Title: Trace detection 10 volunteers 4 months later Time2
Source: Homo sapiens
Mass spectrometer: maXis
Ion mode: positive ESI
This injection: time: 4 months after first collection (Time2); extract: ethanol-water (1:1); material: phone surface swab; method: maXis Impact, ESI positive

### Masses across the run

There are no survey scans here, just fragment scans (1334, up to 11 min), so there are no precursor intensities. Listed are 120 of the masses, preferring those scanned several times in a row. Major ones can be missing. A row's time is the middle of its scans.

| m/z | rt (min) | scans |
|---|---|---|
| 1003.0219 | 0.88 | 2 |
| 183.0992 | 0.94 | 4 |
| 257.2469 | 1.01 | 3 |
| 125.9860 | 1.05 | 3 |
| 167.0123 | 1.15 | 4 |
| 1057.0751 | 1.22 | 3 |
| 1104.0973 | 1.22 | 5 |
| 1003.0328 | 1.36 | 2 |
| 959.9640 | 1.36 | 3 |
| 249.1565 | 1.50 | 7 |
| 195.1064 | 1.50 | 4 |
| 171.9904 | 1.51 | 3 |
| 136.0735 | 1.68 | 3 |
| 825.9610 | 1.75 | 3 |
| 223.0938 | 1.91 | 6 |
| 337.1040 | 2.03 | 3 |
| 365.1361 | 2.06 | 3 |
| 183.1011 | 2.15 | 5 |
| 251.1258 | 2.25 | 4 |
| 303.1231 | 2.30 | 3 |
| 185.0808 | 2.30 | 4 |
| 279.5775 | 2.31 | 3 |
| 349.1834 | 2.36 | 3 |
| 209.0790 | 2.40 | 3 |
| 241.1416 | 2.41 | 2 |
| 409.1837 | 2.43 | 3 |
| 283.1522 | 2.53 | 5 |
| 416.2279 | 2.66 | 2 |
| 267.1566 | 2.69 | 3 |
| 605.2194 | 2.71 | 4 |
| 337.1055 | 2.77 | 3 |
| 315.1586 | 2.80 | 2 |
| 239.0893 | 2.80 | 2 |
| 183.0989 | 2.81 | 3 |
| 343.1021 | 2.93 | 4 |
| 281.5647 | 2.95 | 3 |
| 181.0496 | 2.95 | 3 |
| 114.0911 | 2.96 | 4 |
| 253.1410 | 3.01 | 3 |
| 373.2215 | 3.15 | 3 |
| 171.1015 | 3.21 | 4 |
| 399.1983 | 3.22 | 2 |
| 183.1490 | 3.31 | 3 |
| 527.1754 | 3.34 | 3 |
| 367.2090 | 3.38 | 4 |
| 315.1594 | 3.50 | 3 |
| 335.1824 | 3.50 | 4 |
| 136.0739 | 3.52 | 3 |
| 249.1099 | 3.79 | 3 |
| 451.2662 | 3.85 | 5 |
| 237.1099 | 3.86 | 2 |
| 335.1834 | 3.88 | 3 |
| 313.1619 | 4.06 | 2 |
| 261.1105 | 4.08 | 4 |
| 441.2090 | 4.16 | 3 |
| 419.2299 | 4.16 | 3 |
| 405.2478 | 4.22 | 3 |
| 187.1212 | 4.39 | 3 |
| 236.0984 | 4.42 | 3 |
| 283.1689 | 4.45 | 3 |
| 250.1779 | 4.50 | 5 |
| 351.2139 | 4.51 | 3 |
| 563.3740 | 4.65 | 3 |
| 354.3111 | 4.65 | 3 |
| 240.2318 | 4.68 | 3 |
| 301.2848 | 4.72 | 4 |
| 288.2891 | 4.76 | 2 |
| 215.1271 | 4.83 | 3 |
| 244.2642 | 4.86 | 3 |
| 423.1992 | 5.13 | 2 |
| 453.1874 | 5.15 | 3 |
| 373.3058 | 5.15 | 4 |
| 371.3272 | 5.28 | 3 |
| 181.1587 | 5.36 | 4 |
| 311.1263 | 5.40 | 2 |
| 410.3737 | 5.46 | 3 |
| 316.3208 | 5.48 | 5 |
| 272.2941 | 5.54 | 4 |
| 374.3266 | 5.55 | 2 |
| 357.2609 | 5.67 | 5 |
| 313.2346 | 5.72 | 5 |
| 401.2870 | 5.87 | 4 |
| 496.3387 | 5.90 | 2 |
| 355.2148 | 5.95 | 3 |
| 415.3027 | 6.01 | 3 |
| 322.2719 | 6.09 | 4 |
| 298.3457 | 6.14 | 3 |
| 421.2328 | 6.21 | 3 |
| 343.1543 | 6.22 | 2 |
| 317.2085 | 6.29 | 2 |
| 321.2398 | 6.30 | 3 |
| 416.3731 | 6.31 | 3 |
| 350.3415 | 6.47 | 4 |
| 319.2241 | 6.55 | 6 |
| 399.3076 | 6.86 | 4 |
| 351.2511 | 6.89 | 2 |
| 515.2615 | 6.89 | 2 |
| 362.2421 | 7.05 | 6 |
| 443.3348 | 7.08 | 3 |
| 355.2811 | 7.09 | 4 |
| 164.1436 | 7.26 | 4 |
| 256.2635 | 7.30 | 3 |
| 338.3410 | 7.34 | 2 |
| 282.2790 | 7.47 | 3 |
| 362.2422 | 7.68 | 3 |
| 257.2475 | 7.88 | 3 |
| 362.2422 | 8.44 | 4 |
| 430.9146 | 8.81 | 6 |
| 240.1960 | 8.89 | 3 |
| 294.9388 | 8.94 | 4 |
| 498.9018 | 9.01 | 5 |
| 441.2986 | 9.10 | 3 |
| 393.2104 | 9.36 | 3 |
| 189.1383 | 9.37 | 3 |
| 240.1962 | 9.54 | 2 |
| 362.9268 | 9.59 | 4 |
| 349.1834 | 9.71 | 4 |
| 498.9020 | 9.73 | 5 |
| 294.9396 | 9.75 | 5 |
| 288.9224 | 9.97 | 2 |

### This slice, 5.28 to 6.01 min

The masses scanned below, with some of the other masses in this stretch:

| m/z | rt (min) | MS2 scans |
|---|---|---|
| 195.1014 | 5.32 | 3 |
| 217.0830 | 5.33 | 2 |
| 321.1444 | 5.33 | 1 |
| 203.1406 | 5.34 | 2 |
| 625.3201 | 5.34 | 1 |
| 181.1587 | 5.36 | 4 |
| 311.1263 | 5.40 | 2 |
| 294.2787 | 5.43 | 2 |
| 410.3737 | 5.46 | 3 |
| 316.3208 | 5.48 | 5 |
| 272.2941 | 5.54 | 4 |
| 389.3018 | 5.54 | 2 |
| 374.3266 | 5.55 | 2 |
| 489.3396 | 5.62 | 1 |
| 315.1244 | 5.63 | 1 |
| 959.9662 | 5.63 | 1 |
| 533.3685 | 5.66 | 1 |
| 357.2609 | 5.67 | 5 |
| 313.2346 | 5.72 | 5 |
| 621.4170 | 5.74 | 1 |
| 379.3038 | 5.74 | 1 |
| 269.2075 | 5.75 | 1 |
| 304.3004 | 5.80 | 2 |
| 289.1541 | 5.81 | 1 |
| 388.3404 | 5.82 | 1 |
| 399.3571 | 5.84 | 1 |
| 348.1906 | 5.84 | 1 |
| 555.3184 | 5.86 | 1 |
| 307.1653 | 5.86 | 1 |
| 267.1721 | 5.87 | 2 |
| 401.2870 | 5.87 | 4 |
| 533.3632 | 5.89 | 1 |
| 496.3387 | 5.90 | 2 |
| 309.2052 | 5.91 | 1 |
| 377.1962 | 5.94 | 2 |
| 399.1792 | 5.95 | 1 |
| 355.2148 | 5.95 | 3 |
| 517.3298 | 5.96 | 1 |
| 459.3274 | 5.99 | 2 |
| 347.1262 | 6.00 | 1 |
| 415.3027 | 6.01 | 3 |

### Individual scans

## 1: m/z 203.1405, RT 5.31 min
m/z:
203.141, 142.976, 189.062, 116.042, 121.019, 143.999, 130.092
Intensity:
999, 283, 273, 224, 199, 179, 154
Best ion formula, uncertain: C12H20NaO+. This ion alone may not settle the call.

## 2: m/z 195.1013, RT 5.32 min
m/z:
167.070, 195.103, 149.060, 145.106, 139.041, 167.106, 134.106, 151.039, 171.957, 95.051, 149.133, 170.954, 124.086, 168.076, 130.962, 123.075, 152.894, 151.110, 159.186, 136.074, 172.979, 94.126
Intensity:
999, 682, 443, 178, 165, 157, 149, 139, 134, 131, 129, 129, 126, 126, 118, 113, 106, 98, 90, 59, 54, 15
Composition C11H15O3+; not identified further. Confidence 0.90.
Ranked candidates for C11H14O3 [M+H]+: 23% Ethyl 4-ethoxybenzoate, CCOC(=O)c1ccc(OCC)cc1; 77% other
Peaks: 195.103 = precursor; 167.106 = C10H15O2+ (loss of CO); 167.070 = C9H11O3+ (loss of C2H4); 151.110 = C10H15O+ (loss of CO2); 151.039 = C8H7O3+ (loss of C3H8); 149.060 = C9H9O2+ (loss of C2H6O)

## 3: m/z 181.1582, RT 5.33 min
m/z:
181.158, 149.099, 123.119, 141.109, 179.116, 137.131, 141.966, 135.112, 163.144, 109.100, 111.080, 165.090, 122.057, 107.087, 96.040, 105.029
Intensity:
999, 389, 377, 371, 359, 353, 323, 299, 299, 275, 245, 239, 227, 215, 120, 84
Composition C12H21O+; not identified further. A better scan would help confirm this. Some main peaks are unassigned, so the spectrum may be mixed.

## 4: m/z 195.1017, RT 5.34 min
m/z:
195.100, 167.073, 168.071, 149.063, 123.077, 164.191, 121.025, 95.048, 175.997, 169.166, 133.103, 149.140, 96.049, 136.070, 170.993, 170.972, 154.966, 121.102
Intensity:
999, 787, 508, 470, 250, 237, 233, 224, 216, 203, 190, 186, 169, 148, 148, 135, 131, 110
Likely formula C11H14O3 ([M+H]+, ion C11H15O3+). Some main peaks are unassigned, so the spectrum may be mixed.

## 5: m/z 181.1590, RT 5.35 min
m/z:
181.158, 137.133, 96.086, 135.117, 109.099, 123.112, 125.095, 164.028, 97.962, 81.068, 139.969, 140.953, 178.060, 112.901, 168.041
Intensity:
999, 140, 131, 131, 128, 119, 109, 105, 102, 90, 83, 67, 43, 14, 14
Best ion formula, uncertain: C12H21O+.

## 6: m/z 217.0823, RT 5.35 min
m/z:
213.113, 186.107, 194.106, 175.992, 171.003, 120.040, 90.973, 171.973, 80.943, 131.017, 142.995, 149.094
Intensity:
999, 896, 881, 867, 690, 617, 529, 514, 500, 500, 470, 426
Comes out with scan 4, and the two masses fit one molecule, C11H14O3, as [M+H]+ there and [M+Na]+ here. That would make the ion C11H14NaO3+.

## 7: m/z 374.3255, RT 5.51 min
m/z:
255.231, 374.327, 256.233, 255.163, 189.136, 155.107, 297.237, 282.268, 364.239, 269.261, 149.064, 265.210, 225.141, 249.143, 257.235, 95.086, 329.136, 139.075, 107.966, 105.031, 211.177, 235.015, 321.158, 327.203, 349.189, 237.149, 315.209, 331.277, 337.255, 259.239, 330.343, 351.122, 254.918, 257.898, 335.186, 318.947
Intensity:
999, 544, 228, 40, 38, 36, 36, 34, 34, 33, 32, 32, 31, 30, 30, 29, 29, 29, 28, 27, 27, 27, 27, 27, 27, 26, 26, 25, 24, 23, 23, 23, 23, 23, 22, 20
Likely formula C21H44NO4 ([M]+, ion C21H44NO4+). A better scan would help confirm this. Confidence 0.75.
Ranked candidates for C21H44NO4 [M]+: 42% bis(2-hydroxyethyl)-methyl-(2-tetradecanoyloxyethyl)azanium, CCCCCCCCCCCCCC(=O)OCC[N+](C)(CCO)CCO; 58% other
Peaks: 374.327 = precursor; 255.231 = C16H31O2+ (loss of C5H13NO2)

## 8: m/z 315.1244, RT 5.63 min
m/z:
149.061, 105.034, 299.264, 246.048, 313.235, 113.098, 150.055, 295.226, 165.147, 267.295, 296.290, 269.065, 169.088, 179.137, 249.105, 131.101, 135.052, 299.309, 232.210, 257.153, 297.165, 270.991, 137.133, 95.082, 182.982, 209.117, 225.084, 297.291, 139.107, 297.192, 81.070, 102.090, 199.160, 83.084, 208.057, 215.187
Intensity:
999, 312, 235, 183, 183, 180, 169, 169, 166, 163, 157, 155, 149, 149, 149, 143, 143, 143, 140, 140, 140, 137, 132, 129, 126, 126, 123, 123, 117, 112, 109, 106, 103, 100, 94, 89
[M+H]+ of C18H18O5; a weak lead is Diethylene glycol dibenzoate, O=C(OCCOCCOC(=O)c1ccccc1)c1ccccc1 or something close to it. Some main peaks are unassigned, so the spectrum may be mixed.

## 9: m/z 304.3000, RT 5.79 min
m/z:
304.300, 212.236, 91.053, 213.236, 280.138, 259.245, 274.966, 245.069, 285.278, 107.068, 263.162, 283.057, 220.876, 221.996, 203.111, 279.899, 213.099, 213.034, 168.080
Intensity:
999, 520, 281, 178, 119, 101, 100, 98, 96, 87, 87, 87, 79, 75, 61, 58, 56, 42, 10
Composition C21H38N+; not identified further.

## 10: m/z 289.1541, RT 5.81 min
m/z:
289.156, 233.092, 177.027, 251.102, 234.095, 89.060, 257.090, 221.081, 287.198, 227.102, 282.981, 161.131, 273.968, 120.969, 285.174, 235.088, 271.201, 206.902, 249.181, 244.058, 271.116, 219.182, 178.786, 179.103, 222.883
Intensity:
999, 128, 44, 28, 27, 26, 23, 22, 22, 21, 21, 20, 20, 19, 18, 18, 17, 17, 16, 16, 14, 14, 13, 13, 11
[M+Na]+ of C12H27O4P; best candidate, uncertain: Triisobutyl phosphate, CC(C)COP(=O)(OCC(C)C)OCC(C)C.

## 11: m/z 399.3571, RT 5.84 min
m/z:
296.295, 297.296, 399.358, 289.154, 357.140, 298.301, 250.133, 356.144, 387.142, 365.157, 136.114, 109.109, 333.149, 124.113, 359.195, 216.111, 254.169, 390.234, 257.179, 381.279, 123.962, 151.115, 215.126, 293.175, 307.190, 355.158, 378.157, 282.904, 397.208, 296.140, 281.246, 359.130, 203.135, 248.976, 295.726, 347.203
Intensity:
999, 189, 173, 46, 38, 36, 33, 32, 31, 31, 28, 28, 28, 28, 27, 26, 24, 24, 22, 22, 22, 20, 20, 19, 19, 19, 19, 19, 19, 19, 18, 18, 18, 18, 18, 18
[M+H]+ of C23H46N2O3; a weak lead is pendecamaine, CCCCCCCCCCCCCCCC(=O)NCCC[N+](C)(C)CC(=O)[O-] or something close to it. A better scan would help confirm this. Confidence 0.68.
Peaks: 399.358 = precursor; 296.295 = C19H38NO+ (loss of C4H9NO2)

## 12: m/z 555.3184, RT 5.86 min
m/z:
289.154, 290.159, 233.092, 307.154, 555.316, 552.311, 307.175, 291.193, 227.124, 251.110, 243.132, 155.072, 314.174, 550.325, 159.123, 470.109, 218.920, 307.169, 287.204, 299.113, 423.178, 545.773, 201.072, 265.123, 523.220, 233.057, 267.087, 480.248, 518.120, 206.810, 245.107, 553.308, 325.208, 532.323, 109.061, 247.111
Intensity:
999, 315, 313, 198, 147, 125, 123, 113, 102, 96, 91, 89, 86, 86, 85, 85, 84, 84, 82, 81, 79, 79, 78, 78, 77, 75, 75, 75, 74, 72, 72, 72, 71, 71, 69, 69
Appears at about the same time as scan 10, and together they fit one molecule, C12H27O4P, as [M+Na]+ there and [2M+Na]+ here. So this ion is probably C24H54NaO8P2+.
Peaks: 555.316 = precursor; 325.208 = C15H35O3P2+; 307.169 = C14H28O5P+; 307.154 = C12H30NaO3P2+

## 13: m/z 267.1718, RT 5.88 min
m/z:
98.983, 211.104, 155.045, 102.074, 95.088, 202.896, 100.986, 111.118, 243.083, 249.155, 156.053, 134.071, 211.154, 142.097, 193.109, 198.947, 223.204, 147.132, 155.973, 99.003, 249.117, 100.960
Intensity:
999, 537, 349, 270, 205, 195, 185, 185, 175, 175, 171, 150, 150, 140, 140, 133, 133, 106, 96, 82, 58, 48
Comes out with scan 10, and together they fit one molecule, C12H27O4P, as [M+Na]+ there and [M+H]+ here. From this scan alone: [M+H]+ of C12H27O4P; a weak lead is Tributyl phosphate, CCCCOP(=O)(OCCCC)OCCCC or something close to it.

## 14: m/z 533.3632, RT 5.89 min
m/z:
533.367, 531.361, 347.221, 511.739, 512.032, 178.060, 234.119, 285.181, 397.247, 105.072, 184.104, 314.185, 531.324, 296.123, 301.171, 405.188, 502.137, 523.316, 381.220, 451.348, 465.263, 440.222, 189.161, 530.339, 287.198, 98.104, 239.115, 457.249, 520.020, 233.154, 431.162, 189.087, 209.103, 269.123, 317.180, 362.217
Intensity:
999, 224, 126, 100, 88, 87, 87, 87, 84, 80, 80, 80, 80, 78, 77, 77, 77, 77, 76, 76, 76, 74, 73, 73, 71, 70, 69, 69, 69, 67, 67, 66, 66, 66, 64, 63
Composition C26H54NaO9+; not identified further. This ion alone may not settle the call.

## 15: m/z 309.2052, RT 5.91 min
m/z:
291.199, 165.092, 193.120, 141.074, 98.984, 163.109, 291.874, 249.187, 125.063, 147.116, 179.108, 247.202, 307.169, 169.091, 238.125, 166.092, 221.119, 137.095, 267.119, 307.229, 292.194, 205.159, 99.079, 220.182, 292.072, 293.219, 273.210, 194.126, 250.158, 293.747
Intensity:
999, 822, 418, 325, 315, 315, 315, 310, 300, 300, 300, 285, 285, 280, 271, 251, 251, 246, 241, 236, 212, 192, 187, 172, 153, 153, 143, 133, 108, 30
Best ion formula, uncertain: C18H29O4+.

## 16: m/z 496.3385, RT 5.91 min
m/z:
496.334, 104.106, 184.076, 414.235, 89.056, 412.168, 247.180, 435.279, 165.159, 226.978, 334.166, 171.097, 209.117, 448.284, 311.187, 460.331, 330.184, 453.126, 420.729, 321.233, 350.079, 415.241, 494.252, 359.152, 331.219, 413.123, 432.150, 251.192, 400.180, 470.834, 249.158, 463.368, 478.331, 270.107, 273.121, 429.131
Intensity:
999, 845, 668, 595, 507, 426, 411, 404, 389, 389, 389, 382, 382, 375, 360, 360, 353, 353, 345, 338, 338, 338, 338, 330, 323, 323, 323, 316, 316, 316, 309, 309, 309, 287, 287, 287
Best ion formula, uncertain: C24H51NO7P+.

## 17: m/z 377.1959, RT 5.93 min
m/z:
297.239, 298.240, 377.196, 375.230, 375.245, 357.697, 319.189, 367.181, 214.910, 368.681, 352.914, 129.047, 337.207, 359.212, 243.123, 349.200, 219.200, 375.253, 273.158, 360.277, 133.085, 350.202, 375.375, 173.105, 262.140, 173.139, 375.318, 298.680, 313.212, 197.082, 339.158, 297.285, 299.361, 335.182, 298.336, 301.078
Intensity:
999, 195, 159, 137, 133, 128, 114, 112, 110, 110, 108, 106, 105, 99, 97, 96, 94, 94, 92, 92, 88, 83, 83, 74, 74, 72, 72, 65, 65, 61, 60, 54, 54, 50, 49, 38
Best ion formula, uncertain: C16H34NaO6S+. A better scan would help confirm this.

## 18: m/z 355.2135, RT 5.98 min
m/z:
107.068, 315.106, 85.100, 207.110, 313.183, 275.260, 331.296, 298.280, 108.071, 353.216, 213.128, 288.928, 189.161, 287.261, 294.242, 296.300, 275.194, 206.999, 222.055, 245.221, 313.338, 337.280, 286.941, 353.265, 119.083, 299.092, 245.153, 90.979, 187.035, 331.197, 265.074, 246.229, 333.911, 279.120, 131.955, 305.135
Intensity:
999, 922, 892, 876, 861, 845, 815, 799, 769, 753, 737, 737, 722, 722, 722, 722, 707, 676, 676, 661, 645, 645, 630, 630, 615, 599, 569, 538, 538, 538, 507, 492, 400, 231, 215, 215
Best ion formula, uncertain: C16H35O6S+. A better scan would help confirm this. Some main peaks are unassigned, so the spectrum may be mixed.

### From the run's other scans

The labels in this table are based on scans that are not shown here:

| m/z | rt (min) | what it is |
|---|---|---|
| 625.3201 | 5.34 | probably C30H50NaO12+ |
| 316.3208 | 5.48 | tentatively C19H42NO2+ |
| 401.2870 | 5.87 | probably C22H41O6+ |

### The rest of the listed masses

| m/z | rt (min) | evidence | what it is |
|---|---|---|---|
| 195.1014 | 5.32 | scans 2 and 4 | probably C11H14O3 [M+H]+ (the spectrum may be mixed) |
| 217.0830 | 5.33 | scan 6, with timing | probably [M+Na]+ of the molecule that gives 195.1014 (C11H14O3) |
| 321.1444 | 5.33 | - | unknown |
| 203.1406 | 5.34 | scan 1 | tentatively C12H20NaO+ |
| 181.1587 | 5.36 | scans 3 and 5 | probably C12H21O+ (the spectrum may be mixed) |
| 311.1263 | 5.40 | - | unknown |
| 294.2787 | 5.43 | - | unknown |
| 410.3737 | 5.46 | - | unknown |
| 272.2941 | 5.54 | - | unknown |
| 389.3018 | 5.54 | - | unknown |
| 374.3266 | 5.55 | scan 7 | probably C21H44NO4 [M]+ |
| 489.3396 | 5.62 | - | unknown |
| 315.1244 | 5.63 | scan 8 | tentatively Diethylene glycol dibenzoate or an isomer, C18H18O5 [M+H]+ (the spectrum may be mixed), usually a lab contaminant |
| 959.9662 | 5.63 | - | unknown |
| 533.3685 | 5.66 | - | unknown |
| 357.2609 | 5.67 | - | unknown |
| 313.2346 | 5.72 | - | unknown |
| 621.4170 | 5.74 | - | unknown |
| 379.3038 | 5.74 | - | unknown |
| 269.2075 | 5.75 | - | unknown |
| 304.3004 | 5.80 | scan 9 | probably C21H38N+ |
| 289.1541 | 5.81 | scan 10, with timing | tentatively Triisobutyl phosphate, C12H27O4P [M+Na]+, usually a lab contaminant, though it may just be [M+Na]+ of the molecule that gives 267.1721 (tentatively Tributyl phosphate or an isomer), usually a lab contaminant |
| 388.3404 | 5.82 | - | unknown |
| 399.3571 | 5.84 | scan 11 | tentatively pendecamaine or an isomer, C23H46N2O3 [M+H]+, usually a lab contaminant |
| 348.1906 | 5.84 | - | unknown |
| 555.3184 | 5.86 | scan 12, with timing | probably [2M+Na]+ of the molecule that gives 267.1721 (tentatively Tributyl phosphate or an isomer), usually a lab contaminant |
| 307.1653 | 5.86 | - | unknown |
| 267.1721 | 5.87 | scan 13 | tentatively Tributyl phosphate or an isomer, C12H27O4P [M+H]+, usually a lab contaminant |
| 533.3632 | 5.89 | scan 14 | probably C26H54NaO9+ |
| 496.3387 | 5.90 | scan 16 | tentatively C24H51NO7P+ |
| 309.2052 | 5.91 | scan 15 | tentatively C18H29O4+ |
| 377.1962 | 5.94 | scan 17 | tentatively C16H34NaO6S+ |
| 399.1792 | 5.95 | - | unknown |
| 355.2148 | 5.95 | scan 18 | tentatively C16H35O6S+ (the spectrum may be mixed) |
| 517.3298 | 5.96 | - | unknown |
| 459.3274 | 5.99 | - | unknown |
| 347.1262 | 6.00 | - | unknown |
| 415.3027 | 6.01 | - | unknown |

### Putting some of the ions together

- At 5.32 min, 2 masses probably come from one molecule, C11H14O3: 195.1014 [M+H]+ and 217.0830 [M+Na]+.
- At 5.87 min, 2 masses probably come from one molecule, tentatively Tributyl phosphate or an isomer (C12H27O4P), usually a lab contaminant: 267.1721 [M+H]+ and 555.3184 [2M+Na]+.